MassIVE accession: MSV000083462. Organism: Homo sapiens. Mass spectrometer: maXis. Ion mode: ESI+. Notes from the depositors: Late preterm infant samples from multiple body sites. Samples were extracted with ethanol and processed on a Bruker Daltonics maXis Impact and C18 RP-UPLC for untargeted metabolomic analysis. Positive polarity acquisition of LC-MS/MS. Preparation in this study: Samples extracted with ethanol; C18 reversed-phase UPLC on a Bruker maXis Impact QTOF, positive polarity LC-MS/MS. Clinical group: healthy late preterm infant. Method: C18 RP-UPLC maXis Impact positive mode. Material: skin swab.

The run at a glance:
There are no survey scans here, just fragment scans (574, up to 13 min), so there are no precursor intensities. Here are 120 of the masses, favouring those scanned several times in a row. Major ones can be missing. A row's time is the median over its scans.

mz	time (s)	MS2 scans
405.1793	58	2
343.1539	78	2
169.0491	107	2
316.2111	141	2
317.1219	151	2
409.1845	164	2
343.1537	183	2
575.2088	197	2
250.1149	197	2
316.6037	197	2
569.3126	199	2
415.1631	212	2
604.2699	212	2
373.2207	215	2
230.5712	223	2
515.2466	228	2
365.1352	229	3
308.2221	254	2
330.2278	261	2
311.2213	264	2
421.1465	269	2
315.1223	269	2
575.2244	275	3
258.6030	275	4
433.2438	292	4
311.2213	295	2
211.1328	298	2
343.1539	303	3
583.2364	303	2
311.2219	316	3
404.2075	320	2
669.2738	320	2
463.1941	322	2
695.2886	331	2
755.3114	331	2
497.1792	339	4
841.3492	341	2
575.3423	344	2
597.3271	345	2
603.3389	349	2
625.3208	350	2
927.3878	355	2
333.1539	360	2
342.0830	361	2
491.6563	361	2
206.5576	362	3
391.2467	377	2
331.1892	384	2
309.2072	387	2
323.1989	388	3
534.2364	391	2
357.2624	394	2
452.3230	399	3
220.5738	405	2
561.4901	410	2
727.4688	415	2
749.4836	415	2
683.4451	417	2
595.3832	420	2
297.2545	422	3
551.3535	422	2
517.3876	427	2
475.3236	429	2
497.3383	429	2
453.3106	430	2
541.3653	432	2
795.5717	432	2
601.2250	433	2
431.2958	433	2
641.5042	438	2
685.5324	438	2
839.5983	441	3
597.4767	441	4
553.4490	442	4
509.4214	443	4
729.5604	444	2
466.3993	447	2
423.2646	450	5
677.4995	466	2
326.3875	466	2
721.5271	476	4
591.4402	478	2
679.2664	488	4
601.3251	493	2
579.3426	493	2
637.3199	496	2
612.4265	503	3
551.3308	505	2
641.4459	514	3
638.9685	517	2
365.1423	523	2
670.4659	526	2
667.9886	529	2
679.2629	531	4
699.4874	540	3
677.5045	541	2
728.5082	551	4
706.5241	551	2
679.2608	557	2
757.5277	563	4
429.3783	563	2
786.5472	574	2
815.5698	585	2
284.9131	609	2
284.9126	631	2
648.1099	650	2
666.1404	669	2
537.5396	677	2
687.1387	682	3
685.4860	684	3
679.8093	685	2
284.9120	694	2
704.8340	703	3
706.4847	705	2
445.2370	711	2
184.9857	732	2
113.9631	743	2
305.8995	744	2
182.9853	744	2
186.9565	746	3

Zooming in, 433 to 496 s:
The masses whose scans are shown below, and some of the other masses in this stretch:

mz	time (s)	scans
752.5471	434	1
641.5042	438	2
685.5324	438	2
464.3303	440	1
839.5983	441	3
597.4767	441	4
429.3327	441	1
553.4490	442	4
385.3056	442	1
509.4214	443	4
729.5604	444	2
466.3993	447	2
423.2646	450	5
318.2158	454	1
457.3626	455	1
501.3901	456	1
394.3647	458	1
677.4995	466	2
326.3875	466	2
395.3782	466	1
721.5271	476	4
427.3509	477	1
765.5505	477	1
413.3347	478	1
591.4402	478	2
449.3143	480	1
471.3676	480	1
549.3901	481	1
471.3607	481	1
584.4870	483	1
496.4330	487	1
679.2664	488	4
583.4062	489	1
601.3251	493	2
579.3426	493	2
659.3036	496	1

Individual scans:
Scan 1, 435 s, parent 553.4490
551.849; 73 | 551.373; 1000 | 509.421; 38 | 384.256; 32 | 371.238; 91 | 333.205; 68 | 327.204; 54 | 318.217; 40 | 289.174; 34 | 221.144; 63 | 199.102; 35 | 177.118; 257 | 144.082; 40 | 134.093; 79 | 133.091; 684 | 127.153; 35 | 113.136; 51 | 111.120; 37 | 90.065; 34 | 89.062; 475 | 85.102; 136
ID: Tentative composition C28H61N2O8+. This ion alone may not settle the call.
Peak assignments: 85.102 = C6H13+; 327.204 = C14H31O8+; 371.238 = C15H35N2O8+

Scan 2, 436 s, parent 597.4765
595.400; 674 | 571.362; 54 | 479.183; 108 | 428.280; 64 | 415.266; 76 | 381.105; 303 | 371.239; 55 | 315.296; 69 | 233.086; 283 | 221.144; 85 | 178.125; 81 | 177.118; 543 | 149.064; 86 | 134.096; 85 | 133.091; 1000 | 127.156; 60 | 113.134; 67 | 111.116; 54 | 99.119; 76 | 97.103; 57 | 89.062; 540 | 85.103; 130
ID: Low-mass fragments fit 113.134 C8H17+, 111.116 C8H15+, 97.103 C7H13+, 85.103 C6H13+.

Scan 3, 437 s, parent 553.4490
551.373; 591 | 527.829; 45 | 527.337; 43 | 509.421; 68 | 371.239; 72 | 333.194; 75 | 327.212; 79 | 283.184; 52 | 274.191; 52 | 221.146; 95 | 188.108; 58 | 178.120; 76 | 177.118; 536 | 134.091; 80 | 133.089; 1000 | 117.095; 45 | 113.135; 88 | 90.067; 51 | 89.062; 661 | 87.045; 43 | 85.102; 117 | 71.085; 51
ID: Tentative composition C28H61N2O8+. This ion alone may not settle the call.
Peak assignments: 71.085 = C5H11+; 85.102 = C6H13+; 87.045 = C4H7O2+; 188.108 = C12H14NO+; 327.212 = C13H31N2O7+; 371.239 = C15H35N2O8+; 509.421 = C26H57N2O7+ (C2H4O lost)

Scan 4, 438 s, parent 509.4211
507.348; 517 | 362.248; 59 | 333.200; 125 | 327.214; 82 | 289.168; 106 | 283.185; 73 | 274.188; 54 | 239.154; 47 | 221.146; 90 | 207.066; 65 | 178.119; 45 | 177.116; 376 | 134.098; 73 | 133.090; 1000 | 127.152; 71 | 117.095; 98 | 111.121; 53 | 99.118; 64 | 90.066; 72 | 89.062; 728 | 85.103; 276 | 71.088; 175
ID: Low-mass fragments fit 99.118 C7H15+, 85.103 C6H13+.

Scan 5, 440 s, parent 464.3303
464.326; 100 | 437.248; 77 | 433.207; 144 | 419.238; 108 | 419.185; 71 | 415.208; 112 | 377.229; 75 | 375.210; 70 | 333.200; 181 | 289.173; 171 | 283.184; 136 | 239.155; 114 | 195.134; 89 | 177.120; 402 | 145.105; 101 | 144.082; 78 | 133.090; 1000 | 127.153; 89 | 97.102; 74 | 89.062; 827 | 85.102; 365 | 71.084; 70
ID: Low-mass fragments fit 97.102 C7H13+, 85.102 C6H13+, 71.084 C5H11+.

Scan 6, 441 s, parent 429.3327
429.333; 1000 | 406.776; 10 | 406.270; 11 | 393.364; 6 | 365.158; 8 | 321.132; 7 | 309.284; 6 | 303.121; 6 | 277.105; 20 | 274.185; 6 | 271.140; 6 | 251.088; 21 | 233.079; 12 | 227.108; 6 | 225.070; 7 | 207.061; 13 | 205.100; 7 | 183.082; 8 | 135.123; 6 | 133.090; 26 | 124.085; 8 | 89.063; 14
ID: Tentative composition C23H45N2O5+. This ion alone may not settle the call.

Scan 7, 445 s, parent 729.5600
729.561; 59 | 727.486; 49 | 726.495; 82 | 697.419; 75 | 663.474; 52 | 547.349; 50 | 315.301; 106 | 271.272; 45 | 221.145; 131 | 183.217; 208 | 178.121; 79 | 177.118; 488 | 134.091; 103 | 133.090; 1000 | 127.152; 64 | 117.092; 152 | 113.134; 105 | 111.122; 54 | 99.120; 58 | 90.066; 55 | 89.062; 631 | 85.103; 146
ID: Low-mass fragments fit 113.134 C8H17+, 85.103 C6H13+.

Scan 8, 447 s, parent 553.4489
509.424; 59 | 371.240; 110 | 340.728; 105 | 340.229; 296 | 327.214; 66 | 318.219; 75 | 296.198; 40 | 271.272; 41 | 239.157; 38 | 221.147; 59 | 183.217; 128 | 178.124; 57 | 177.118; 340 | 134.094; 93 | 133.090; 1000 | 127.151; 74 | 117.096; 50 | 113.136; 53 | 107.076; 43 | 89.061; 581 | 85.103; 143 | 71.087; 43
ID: Tentative composition C28H61N2O8+. This ion alone may not settle the call.
Peak assignments: 71.087 = C5H11+; 85.103 = C6H13+; 271.272 = C16H35N2O+; 327.214 = C13H31N2O7+; 371.240 = C15H35N2O8+

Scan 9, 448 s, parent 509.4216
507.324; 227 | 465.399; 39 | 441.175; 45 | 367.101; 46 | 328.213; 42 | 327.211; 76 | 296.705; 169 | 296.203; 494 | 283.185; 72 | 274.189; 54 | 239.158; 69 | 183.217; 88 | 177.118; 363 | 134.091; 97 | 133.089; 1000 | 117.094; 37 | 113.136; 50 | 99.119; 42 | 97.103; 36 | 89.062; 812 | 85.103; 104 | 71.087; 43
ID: Low-mass fragments fit 89.062 C4H9O2+, 85.103 C6H13+. Possible markers: 89.062 (polyethylene glycol unit).

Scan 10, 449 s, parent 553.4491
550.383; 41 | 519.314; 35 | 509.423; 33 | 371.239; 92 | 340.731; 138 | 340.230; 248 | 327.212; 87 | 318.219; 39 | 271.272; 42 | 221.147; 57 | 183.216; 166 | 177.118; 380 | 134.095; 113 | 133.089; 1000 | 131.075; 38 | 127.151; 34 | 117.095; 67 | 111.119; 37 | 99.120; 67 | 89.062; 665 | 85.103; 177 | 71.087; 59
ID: Tentative composition C28H61N2O8+. This ion alone may not settle the call.

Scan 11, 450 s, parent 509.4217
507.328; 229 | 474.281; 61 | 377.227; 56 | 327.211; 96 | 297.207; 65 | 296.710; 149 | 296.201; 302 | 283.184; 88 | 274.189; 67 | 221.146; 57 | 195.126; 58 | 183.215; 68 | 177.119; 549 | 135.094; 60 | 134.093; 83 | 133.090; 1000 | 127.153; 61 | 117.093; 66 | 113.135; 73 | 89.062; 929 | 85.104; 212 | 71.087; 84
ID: Low-mass fragments fit 89.062 C4H9O2+, 71.087 C5H11+. Possible markers: 89.062 (polyethylene glycol unit).

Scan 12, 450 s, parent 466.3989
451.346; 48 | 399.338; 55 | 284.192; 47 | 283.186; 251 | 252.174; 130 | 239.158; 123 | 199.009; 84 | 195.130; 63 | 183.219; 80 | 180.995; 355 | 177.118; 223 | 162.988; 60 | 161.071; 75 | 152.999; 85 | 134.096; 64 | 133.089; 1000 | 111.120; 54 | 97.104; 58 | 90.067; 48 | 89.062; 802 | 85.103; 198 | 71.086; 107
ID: Low-mass fragments fit 85.103 C6H13+, 71.086 C5H11+.

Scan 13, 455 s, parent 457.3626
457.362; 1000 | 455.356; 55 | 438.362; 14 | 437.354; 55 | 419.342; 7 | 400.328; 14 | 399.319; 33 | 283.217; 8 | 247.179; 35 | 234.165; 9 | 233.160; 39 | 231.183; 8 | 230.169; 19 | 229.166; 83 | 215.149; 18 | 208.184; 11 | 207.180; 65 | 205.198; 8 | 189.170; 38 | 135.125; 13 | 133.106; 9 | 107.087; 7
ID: Mass differences fit HF to 437.354. Low-mass fragments fit 107.087 C8H11+.

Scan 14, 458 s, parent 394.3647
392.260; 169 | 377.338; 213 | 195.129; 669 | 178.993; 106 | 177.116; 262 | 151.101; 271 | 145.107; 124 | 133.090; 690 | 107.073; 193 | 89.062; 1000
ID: Mass differences fit NH3 to 377.338. Low-mass fragments fit 89.062 C4H9O2+. Possible markers: 89.062 (polyethylene glycol unit).

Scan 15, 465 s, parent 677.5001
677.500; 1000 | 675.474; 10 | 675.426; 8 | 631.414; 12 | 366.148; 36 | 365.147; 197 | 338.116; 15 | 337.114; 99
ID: Tentative composition C40H69O8+. This ion alone may not settle the call.

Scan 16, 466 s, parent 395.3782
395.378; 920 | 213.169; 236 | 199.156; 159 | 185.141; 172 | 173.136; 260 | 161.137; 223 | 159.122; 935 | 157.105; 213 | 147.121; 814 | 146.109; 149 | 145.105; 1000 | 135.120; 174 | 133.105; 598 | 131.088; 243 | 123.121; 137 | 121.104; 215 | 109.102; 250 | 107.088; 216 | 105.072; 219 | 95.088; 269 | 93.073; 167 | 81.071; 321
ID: Low-mass fragments fit 109.102 C8H13+, 81.071 C6H9+.

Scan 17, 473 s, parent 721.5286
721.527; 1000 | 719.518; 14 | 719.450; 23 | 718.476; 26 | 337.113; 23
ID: Tentative composition C40H74NaO9+. This ion alone may not settle the call.

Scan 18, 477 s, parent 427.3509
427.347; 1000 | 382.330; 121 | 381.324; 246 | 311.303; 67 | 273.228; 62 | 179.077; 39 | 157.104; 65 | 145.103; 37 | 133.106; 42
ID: Formula candidates: C24H47N2O4+, score 0.12.

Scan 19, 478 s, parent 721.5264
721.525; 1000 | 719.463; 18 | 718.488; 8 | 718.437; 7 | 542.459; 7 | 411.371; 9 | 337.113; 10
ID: Tentative composition C40H74NaO9+. This ion alone may not settle the call.

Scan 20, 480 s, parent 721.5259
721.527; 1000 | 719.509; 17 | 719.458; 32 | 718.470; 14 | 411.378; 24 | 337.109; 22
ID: Tentative composition C40H74NaO9+. This ion alone may not settle the call.

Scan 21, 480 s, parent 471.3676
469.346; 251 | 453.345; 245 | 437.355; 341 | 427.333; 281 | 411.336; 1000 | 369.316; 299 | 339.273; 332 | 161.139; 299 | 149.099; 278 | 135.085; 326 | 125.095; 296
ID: Tentative composition C27H51O6+. A better scan would help confirm this.

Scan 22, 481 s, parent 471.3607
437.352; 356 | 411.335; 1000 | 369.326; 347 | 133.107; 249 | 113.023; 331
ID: Tentative composition C29H47N2O3+. A better scan would help confirm this.
Peak assignments: 113.023 = C5H5O3+; 369.326 = C25H41N2+; 411.335 = C27H43N2O+ (C2H4O2 lost)

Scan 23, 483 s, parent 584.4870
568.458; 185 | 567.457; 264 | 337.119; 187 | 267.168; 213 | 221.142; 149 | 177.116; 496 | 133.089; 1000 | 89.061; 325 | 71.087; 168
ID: Mass differences fit NH3 to 567.457. Low-mass fragments fit 89.061 C4H9O2+, 71.087 C5H11+. Possible markers: 89.061 (polyethylene glycol unit).

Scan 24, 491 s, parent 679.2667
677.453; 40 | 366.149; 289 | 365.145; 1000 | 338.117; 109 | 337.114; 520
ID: Formula candidates: C33H43O15+, score 0.08.

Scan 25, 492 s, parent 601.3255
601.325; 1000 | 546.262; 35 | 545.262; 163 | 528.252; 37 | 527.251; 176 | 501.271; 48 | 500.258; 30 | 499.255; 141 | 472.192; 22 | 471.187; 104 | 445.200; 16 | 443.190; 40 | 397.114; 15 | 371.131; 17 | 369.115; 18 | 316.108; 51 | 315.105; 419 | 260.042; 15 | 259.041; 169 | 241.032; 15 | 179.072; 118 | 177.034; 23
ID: Formula candidates: C30H49O12+, score 0.18. Mass differences fit C4H8 to 545.262.

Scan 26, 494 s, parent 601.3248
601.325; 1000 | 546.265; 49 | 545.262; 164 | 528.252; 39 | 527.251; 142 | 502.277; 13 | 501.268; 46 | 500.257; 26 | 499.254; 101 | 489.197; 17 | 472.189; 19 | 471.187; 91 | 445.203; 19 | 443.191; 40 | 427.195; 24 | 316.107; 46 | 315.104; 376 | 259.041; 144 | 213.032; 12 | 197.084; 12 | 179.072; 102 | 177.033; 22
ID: Formula candidates: C30H49O12+, score 0.27. Mass differences fit C4H8 to 545.262.

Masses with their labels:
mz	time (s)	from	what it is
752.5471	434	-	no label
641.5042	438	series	likely a PEG-type polymer or detergent, in a series with steps of C2H4O
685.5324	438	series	likely a PEG-type polymer or detergent, in a series with steps of C2H4O
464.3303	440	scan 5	no label
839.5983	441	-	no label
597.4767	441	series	likely a PEG-type polymer or detergent, in a series with steps of C2H4O
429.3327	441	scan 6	tentatively C23H45N2O5+
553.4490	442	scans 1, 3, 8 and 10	tentatively C28H61N2O8+
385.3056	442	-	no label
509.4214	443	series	likely a PEG-type polymer or detergent, in a series with steps of C2H4O
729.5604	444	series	likely a PEG-type polymer or detergent, in a series with steps of C2H4O
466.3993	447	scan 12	no label
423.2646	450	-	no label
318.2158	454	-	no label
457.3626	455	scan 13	no label
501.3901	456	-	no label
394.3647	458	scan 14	no label
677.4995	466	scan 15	tentatively C40H69O8+
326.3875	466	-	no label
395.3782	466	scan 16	no label
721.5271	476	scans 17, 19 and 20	tentatively C40H74NaO9+
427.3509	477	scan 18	no label
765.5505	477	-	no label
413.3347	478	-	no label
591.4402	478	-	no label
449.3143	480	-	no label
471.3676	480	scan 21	tentatively C27H51O6+
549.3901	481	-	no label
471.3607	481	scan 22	tentatively C29H47N2O3+
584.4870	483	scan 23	no label
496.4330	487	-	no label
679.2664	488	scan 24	no label
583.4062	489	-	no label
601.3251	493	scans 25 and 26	no label
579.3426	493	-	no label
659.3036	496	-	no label